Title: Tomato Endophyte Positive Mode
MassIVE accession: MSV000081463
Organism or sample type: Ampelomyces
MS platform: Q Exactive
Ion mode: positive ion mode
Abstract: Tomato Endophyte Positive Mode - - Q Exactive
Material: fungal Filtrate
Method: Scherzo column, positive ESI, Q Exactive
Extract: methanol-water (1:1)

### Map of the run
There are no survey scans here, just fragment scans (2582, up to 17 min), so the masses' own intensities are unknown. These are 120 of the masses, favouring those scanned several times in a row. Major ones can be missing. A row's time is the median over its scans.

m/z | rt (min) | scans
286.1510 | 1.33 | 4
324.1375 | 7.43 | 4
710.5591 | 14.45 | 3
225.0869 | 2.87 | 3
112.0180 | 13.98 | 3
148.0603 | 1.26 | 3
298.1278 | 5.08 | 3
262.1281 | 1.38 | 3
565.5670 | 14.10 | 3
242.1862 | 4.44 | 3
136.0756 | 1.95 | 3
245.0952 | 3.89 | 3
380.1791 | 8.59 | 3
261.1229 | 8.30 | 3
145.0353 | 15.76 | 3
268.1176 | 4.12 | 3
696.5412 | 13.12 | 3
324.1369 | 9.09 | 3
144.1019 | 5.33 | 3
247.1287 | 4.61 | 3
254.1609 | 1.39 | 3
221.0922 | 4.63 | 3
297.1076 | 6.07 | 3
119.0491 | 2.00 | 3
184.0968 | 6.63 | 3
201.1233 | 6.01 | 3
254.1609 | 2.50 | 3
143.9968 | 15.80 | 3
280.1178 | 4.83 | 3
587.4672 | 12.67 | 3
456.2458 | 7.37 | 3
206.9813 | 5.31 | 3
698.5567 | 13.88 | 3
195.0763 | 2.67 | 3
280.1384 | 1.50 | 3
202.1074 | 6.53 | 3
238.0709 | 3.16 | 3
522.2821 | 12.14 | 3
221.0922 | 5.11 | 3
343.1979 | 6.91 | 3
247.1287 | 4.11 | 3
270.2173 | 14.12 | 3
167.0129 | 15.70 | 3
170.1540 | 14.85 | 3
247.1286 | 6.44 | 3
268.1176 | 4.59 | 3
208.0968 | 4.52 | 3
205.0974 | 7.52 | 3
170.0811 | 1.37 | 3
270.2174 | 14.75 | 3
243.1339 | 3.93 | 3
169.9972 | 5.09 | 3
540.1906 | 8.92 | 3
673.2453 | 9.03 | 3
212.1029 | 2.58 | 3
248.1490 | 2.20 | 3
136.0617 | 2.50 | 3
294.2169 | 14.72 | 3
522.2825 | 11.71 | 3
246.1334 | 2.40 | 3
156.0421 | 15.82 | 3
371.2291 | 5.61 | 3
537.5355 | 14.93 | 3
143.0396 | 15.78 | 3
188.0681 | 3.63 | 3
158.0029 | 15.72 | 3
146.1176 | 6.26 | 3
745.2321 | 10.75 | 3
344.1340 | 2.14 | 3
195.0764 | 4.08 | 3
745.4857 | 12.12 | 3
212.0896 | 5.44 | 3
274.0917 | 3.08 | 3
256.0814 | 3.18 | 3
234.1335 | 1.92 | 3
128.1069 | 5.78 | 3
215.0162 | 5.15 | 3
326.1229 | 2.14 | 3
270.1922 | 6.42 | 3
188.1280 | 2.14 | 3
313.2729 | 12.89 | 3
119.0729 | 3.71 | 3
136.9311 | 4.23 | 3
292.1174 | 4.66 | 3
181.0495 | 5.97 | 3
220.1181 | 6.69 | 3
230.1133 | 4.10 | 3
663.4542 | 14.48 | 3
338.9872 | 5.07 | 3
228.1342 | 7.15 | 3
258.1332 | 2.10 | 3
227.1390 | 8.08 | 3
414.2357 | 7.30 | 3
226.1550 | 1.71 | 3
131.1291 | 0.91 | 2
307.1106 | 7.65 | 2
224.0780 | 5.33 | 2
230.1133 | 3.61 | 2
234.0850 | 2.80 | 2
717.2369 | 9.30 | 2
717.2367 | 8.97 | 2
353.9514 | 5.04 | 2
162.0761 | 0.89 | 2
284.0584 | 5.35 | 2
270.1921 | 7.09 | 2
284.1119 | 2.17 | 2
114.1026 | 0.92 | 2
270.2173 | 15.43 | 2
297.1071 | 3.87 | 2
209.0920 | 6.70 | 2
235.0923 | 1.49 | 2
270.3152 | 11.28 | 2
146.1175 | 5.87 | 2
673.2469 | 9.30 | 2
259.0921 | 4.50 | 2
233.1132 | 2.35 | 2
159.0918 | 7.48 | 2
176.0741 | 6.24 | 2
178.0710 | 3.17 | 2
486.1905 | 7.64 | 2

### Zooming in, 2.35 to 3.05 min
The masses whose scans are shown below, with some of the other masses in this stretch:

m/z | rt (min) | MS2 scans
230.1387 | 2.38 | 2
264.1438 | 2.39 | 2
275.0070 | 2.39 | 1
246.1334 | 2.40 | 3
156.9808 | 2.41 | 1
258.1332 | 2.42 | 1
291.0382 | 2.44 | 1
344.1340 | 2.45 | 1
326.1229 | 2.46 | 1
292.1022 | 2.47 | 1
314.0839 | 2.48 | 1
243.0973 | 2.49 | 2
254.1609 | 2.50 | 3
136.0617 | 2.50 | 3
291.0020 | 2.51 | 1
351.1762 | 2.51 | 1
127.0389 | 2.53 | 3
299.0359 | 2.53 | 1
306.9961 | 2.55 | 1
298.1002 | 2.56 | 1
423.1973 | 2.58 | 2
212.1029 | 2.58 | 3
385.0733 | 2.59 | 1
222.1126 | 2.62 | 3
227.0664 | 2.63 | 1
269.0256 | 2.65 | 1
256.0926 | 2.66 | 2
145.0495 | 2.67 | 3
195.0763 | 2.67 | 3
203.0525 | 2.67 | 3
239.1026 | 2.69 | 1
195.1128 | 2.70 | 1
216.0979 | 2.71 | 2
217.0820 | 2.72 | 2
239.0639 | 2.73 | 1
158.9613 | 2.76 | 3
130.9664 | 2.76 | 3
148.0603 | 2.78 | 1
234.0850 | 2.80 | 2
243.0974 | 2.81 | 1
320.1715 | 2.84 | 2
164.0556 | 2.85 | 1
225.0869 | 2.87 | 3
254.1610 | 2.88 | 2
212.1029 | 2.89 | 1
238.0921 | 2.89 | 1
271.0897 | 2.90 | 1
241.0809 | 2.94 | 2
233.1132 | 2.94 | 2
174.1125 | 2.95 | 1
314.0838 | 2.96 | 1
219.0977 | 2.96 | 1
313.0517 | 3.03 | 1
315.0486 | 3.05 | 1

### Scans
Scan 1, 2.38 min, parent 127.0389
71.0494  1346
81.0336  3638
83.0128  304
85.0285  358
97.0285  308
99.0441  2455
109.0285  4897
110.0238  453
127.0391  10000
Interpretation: Fragment formulas: 109.0285 C6H5O2+, 81.0336 C5H5O+. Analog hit: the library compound | Cc1cc(O)c(C)o1 | [M+H]+ | delta +13.9793 | +O -H2. Formula C6H6O3, [M+H]+. Probably CH2 oxidized to a carbonyl; the site is not known. The scaffold is a hypothesis.

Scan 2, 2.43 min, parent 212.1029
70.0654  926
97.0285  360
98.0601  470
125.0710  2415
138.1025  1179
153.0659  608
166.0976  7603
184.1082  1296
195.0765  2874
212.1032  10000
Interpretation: Assigned ions: 195.0765 C9H11N2O3+, 184.1082 C8H14N3O2+, 166.0976 C8H12N3O+, 125.0710 C6H9N2O+. C9H14N3O3+; most likely C9H13N3O3 as [M+H]+. No structure assigned. Confidence 0.72. Class: Carboxylic acids and derivatives.

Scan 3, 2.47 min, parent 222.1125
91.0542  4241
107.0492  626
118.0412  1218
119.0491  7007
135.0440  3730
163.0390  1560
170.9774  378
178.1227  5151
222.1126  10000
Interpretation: Fragment formulas: 178.1227 C11H16NO+, 119.0491 C8H7O+, 91.0542 C7H7+. Composition C12H16NO3+; not identified further. Confidence 1.00.

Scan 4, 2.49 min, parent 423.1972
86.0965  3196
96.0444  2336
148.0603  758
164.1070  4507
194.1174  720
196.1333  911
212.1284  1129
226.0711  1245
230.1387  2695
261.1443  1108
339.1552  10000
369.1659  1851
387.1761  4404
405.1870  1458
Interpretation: Peaks explained: 339.1552 C16H23N2O6+, 164.1070 C10H14NO+. C17H31N2O10+; most likely C17H30N2O10 as [M+H]+. No structure assigned. Confidence 0.98. Class: Carboxylic acids and derivatives.
Ranked candidates for C17H30N2O10 [M+H]+: 14% CC(C)CC(NCC(=O)C(O)C(O)C(O)CO)C(=O)NC(CCC(=O)O)C(=O)O (in silico) | 5% N-Fructosyl isoleucylglutamate, CCC(C)C(NCC1(O)OCC(O)C(O)C1O)C(=O)NC(CCC(=O)O)C(=O)O | 3% CCC(C)C(NCC(=O)C(O)C(O)C(O)CO)C(=O)NC(CCC(=O)O)C(=O)O (in silico) | 78% something else

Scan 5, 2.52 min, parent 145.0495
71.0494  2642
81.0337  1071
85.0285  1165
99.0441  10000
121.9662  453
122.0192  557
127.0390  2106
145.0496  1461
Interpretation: Assigned product ions: 99.0441 C5H7O2+, 71.0494 C4H7O+. Composition C6H9O4+; not identified further. Confidence 1.00.

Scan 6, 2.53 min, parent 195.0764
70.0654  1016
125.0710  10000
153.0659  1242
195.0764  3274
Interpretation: Peaks explained: 153.0659 C7H9N2O2+, 125.0710 C6H9N2O+, 70.0654 C4H8N+. Composition C9H11N2O3+; not identified further. Confidence 1.00.

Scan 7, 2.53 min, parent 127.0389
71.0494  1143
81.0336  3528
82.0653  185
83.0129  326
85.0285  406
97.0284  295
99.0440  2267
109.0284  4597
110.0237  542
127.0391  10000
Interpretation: Fragment formulas: 109.0284 C6H5O2+, 81.0336 C5H5O+. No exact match. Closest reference: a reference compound, Cc1cc(O)c(C)o1 ([M+H]+ 113.0597), shifted by +13.9793 (+O -H2). So [M+H]+ of C6H6O3. Most simply CH2 oxidized to a carbonyl, position undetermined. The link is tentative.

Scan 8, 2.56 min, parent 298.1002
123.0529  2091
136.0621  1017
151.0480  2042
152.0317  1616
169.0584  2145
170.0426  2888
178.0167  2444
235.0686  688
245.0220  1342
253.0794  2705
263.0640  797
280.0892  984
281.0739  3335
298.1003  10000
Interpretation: Neutral losses: NH3 to 281.0739, H2O to 280.0892, CH3NO to 253.0794, C5H7NO3 to 169.0584. Ranked ion formulas (unconfirmed): C10H17N3NaO6+ 0.24.

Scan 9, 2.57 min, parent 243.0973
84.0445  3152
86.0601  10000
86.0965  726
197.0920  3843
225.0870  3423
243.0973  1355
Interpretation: Fragments: 225.0870 C10H13N2O4+, 197.0920 C9H13N2O3+, 86.0965 C5H12N+, 86.0601 C4H8NO+, 84.0445 C4H6NO+. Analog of Pyroglutamylvaline (CC(C)C(NC(=O)C1CCC(=O)N1)C(=O)O); mass difference +13.9793, +O -H2. Formula C10H14N2O5, [M+H]+. The link is tentative.

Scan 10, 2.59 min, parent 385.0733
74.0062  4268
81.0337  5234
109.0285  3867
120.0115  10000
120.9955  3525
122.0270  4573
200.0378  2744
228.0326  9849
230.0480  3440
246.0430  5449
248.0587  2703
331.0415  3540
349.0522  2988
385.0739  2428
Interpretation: Neutral losses: 2 H2O to 349.0522, 3 H2O to 331.0415. Ranked ion formulas (unconfirmed): C12H21N2O8S2+ 0.81. Top candidate: [M+H]+ of C12H20N2O8S2. Assuming C12H21N2O8S2+: peaks explained: 246.0430 C9H12NO5S+, 228.0326 C9H10NO4S+, 120.0115 C3H6NO2S+, 81.0337 C5H5O+.

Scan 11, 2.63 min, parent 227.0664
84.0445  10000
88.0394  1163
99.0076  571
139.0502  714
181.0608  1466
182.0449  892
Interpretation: Neutral losses: CH2O2 to 181.0608. Fragments: 181.0608 C8H9N2O3+, 84.0445 C4H6NO+. Tentatively PyroGlu-Asp, O=C(O)CC(NC(=O)C1CCC(=O)N1)C(=O)O or a related isomer (C9H12N2O6, [M+H-H2O]+). Confidence 0.52.
Ranked candidates for C9H12N2O6 [M+H-H2O]+: 39% PyroGlu-Asp, O=C(O)CC(NC(=O)C1CCC(=O)N1)C(=O)O | 61% something else

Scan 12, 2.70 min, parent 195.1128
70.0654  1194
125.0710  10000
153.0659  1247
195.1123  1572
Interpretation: Neutral losses: C3H6 to 153.0659. C10H15N2O2+; most likely C10H14N2O2 as [M+H]+. No structure assigned. Confidence 0.75.
Ranked candidates for C10H14N2O2 [M+H]+: 47% O=C1C2CCCN2C(=O)C2CCCN12 | 15% C=CCC1NC(=O)C2CCCN2C1=O | 6% 3,6-bis(prop-2-enyl)piperazine-2,5-dione, C=CCC1NC(=O)C(CC=C)NC1=O | 32% something else

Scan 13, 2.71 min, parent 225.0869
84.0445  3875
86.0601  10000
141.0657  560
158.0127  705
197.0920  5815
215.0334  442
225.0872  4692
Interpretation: Fragments: 197.0920 C9H13N2O3+, 86.0601 C4H8NO+. Composition C10H13N2O4+; not identified further. Confidence 1.00. Class: Carboxylic acids and derivatives.
Ranked candidates: 18% O=C(O)CCC1NC(=O)C2CC(O)CN2C1=O as [M+H-H2O]+ (in silico) | 5% O=C1CC2C(=O)N3CC(O)CC3C(=O)N2C1 as [M+H]+ | 77% something else

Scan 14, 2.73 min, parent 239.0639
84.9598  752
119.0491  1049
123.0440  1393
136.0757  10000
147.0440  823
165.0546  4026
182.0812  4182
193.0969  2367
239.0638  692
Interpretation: Composition C8H12N2NaO5+; not identified further. Another ion of the same compound would help confirm this. Some main peaks are unassigned, so the spectrum may be mixed.

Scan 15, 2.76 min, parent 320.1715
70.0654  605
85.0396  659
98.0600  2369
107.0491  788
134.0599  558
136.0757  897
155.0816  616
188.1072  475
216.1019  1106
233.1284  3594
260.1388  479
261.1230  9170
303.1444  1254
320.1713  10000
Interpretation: Neutral losses: NH3 to 303.1444. Assigned ions: 261.1230 C14H17N2O3+, 233.1284 C13H17N2O2+. Tentatively N=C(N)NCCCC1NC(=O)C(Cc2ccc(O)cc2)NC1=O or a related isomer (C15H21N5O3, [M+H]+). Confidence 0.50.

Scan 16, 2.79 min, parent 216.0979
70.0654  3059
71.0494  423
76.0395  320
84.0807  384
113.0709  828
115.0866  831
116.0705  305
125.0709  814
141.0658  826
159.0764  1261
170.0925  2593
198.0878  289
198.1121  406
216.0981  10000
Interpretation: Fragments: 170.0925 C7H12N3O2+, 70.0654 C4H8N+. C8H14N3O4+; most likely C8H13N3O4 as [M+H]+. No structure assigned. Confidence 0.77. Class: Carboxylic acids and derivatives.

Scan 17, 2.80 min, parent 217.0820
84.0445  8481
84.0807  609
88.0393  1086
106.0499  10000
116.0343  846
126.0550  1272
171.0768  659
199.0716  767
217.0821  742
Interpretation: Neutral losses: C5H7NO3 to 88.0393. Fragments: 126.0550 C6H8NO2+, 106.0499 C3H8NO3+, 84.0445 C4H6NO+. Tentatively O=C1CCC(C(=O)NC(CO)C(=O)O)N1 or a related isomer (C8H12N2O5, [M+H]+). Confidence 0.55. Class: Carboxylic acids and derivatives.

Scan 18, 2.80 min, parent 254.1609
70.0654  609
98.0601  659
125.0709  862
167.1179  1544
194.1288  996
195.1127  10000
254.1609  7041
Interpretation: Fragments: 195.1127 C10H15N2O2+, 167.1179 C9H15N2O+. Tentatively Verpacamide A, NC(N)=NCCCC1NC(=O)C2CCCN2C1=O or a related isomer (C11H19N5O2, [M+H]+). Confidence 0.60. Class: Carboxylic acids and derivatives.

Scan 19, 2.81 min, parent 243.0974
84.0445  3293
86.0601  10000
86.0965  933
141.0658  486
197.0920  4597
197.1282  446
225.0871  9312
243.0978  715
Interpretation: Peaks explained: 225.0871 C10H13N2O4+, 197.0920 C9H13N2O3+, 141.0658 C6H9N2O2+, 86.0965 C5H12N+, 86.0601 C4H8NO+, 84.0445 C4H6NO+. C10H15N2O5+; most likely C10H14N2O5 as [M+H]+. No structure assigned. Confidence 0.98. Class: Carboxylic acids and derivatives.
Ranked candidates for C10H14N2O5 [M+H]+: 20% O=C(O)CCC1NC(=O)C2CC(O)CN2C1=O (in silico) | 80% something else

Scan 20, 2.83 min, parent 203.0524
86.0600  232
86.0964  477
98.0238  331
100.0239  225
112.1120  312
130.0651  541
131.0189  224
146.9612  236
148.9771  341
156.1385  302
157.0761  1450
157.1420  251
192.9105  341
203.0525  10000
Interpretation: By mass alone: 157.0761 C10H9N2+, 130.0651 C9H8N+, 98.0238 C4H4NO2+.

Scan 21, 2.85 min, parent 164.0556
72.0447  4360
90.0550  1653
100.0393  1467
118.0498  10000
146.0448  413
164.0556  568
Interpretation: Fragment formulas: 118.0498 C4H8NO3+, 90.0550 C3H8NO2+, 72.0447 C3H6NO+. Composition C5H10NO5+; not identified further. Confidence 1.00. Class: Carboxylic acids and derivatives.

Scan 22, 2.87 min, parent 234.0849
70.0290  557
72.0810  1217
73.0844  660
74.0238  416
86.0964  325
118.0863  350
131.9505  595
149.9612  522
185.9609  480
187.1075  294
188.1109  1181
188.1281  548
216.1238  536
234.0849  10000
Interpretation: Composition C9H13N3NaO3+; not identified further. Another ion of the same compound would help confirm this.

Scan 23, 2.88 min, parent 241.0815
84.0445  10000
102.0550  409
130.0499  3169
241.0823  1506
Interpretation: Peaks explained: 130.0499 C5H8NO3+, 102.0550 C4H8NO2+, 84.0445 C4H6NO+. Composition C10H13N2O5+; not identified further. Confidence 0.99. Class: Carboxylic acids and derivatives.

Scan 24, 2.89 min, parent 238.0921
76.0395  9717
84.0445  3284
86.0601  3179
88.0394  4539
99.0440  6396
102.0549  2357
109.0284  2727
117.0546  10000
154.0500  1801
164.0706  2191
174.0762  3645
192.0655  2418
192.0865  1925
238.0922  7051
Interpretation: Assigned ions: 117.0546 C5H9O3+, 99.0440 C5H7O2+, 88.0394 C3H6NO2+, 76.0395 C2H6NO2+. Composition C8H16NO7+; not identified further. Confidence 1.00. Class: Carboxylic acids and derivatives.

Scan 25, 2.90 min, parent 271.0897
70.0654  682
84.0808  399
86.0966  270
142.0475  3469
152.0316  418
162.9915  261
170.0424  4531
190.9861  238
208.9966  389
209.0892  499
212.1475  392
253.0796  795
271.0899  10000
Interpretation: Fragments: 253.0796 C9H14N2NaO5+, 209.0892 C8H14N2NaO3+, 170.0424 C5H9NNaO4+, 152.0316 C5H7NNaO3+, 142.0475 C4H9NNaO3+, 70.0654 C4H8N+. C9H16N2NaO6+; most likely C9H16N2O6 as [M+Na]+. No structure assigned. Confidence 0.95. Class: Carboxylic acids and derivatives.

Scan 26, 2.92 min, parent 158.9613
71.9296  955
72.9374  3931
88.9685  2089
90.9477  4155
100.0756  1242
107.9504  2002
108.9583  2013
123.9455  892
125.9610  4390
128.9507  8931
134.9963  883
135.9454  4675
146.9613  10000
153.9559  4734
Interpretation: Reads as salt cluster ion. Confidence 0.80.

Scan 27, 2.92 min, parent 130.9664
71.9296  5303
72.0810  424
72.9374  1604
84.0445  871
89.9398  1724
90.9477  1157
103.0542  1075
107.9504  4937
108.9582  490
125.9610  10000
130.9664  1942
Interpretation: Reads as inorganic or metal-containing ion. Confidence 0.80.

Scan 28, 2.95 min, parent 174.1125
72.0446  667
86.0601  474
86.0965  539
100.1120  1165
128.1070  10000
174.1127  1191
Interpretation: Fragment formulas: 128.1070 C7H14NO+, 100.1120 C6H14N+, 86.0965 C5H12N+, 86.0601 C4H8NO+, 72.0446 C3H6NO+. C8H16NO3+; most likely C8H15NO3 as [M+H]+. No structure assigned. Confidence 0.72. Class: Carboxylic acids and derivatives.
Ranked candidates for C8H15NO3 [M+H]+: 14% CC(C)CC(NCC=O)C(=O)O (in silico) | 86% something else

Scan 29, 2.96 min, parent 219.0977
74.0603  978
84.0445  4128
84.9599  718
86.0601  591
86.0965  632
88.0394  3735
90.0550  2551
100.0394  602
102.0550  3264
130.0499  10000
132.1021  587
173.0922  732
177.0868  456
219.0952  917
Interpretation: Peaks explained: 130.0499 C5H8NO3+, 102.0550 C4H8NO2+, 90.0550 C3H8NO2+, 88.0394 C3H6NO2+, 84.0445 C4H6NO+, 74.0603 C3H8NO+. C8H15N2O5+; most likely C8H14N2O5 as [M+H]+. No structure assigned. Confidence 0.98. Class: Carboxylic acids and derivatives.
Ranked candidates for C8H14N2O5 [M+H]+: 8% CC(=O)NC(CNC(C)C(=O)O)C(=O)O (in silico) | 6% Alanine glutamate, CC(N)C(=O)NC(CCC(=O)O)C(=O)O | 4% CC(=O)NC(COC(=O)C(C)N)C(=O)O (in silico) | 82% something else

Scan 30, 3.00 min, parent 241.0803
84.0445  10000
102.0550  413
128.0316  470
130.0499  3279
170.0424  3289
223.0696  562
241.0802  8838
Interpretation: C8H14N2NaO5+; most likely C8H14N2O5 as [M+Na]+. No structure assigned. Another ion of the same compound would help confirm this. Confidence 0.71.

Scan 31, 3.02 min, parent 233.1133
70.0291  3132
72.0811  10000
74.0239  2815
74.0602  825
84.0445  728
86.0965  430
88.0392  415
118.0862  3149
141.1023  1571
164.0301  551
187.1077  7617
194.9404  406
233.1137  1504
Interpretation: Assigned ions: 187.1077 C8H15N2O3+, 118.0862 C5H12NO2+, 72.0811 C4H10N+. C9H17N2O5+; most likely C9H16N2O5 as [M+H]+. No structure assigned. Confidence 0.98.
Ranked candidates for C9H16N2O5 [M+H]+: 46% CC(C)C(NC(=O)CC(N)C(=O)O)C(=O)O | 17% Aspartyl-Valine, CC(C)C(NC(=O)C(N)CC(=O)O)C(=O)O | 37% something else

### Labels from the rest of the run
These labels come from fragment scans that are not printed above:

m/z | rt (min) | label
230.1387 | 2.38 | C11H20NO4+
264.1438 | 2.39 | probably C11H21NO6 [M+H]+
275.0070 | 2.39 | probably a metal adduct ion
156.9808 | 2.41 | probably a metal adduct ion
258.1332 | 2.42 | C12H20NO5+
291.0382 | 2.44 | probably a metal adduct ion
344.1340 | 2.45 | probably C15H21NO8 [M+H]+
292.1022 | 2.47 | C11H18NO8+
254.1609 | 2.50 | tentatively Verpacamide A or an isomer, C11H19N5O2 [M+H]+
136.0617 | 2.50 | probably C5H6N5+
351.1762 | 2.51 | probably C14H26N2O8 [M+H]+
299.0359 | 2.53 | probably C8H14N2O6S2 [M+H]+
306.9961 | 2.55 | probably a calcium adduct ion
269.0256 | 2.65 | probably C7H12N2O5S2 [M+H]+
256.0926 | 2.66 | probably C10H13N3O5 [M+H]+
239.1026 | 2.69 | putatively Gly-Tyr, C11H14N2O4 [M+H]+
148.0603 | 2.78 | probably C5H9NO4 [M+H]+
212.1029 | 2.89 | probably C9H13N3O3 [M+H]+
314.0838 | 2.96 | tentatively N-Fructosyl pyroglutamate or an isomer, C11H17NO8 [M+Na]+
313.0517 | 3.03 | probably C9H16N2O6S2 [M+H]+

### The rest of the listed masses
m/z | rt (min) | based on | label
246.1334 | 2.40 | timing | probably [M+H-H2O]+ of the molecule that gives 264.1438 (C11H21NO6)
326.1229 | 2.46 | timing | probably [M+H-H2O]+ of the molecule that gives 344.1340 (C15H21NO8)
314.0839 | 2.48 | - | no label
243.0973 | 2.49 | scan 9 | probably C10H14N2O5 [M+H]+
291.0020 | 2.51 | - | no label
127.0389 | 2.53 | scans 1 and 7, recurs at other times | probably C6H6O3 [M+H]+ (perhaps background, or a peak's tail)
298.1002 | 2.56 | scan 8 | no label
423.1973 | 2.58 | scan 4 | probably C17H30N2O10 [M+H]+
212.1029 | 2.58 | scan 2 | probably C9H13N3O3 [M+H]+
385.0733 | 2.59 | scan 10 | no label
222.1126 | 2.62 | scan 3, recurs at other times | C12H16NO3+ (perhaps background, or a peak's tail)
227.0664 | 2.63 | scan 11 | tentatively PyroGlu-Asp or an isomer, C9H12N2O6 [M+H-H2O]+
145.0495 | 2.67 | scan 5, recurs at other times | C6H9O4+ (perhaps background, or a peak's tail)
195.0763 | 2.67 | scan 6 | C9H11N2O3+
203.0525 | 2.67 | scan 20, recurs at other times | no label (perhaps background, or a peak's tail)
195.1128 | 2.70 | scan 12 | probably C10H14N2O2 [M+H]+
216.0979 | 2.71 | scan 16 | probably C8H13N3O4 [M+H]+
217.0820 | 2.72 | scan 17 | tentatively O=C1CCC(C(=O)NC(CO)C(=O)O)N1 or an isomer, C8H12N2O5 [M+H]+
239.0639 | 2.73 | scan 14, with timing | probably [M+Na]+ of the molecule that gives 217.0820 (tentatively O=C1CCC(C(=O)NC(CO)C(=O)O)N1 or an isomer)
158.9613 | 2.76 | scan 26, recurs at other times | probably a salt cluster ion (perhaps background, or a peak's tail)
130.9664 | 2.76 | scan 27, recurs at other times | probably an inorganic or metal-containing ion (perhaps background, or a peak's tail)
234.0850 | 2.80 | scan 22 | probably C9H13N3NaO3+
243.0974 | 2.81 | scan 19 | probably C10H14N2O5 [M+H]+
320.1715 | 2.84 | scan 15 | tentatively N=C(N)NCCCC1NC(=O)C(Cc2ccc(O)cc2)NC1=O or an isomer, C15H21N5O3 [M+H]+
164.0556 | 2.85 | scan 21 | C5H10NO5+
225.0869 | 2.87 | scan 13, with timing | probably [M+H-H2O]+ of the molecule that gives 243.0974 (C10H14N2O5)
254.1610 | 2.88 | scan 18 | tentatively Verpacamide A or an isomer, C11H19N5O2 [M+H]+
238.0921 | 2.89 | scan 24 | C8H16NO7+
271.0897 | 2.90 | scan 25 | probably C9H16N2O6 [M+Na]+
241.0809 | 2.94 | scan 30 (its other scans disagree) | probably C8H14N2O5 [M+Na]+
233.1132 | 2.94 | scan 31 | probably C9H16N2O5 [M+H]+
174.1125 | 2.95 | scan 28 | probably C8H15NO3 [M+H]+
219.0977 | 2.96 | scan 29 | probably C8H14N2O5 [M+H]+
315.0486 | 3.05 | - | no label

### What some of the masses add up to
- At 2.39 min, 2 masses probably come from one molecule, C11H21NO6: 264.1438 [M+H]+ and 246.1334 [M+H-H2O]+.
- At 2.45 min, 2 masses probably come from one molecule, C15H21NO8: 344.1340 [M+H]+ and 326.1229 [M+H-H2O]+.
- At 2.72 min, 2 masses probably come from one molecule, tentatively O=C1CCC(C(=O)NC(CO)C(=O)O)N1 or an isomer (C8H12N2O5): 217.0820 [M+H]+ and 239.0639 [M+Na]+.
- At 2.81 min, 2 masses probably come from one molecule, C10H14N2O5: 243.0974 [M+H]+ and 225.0869 [M+H-H2O]+.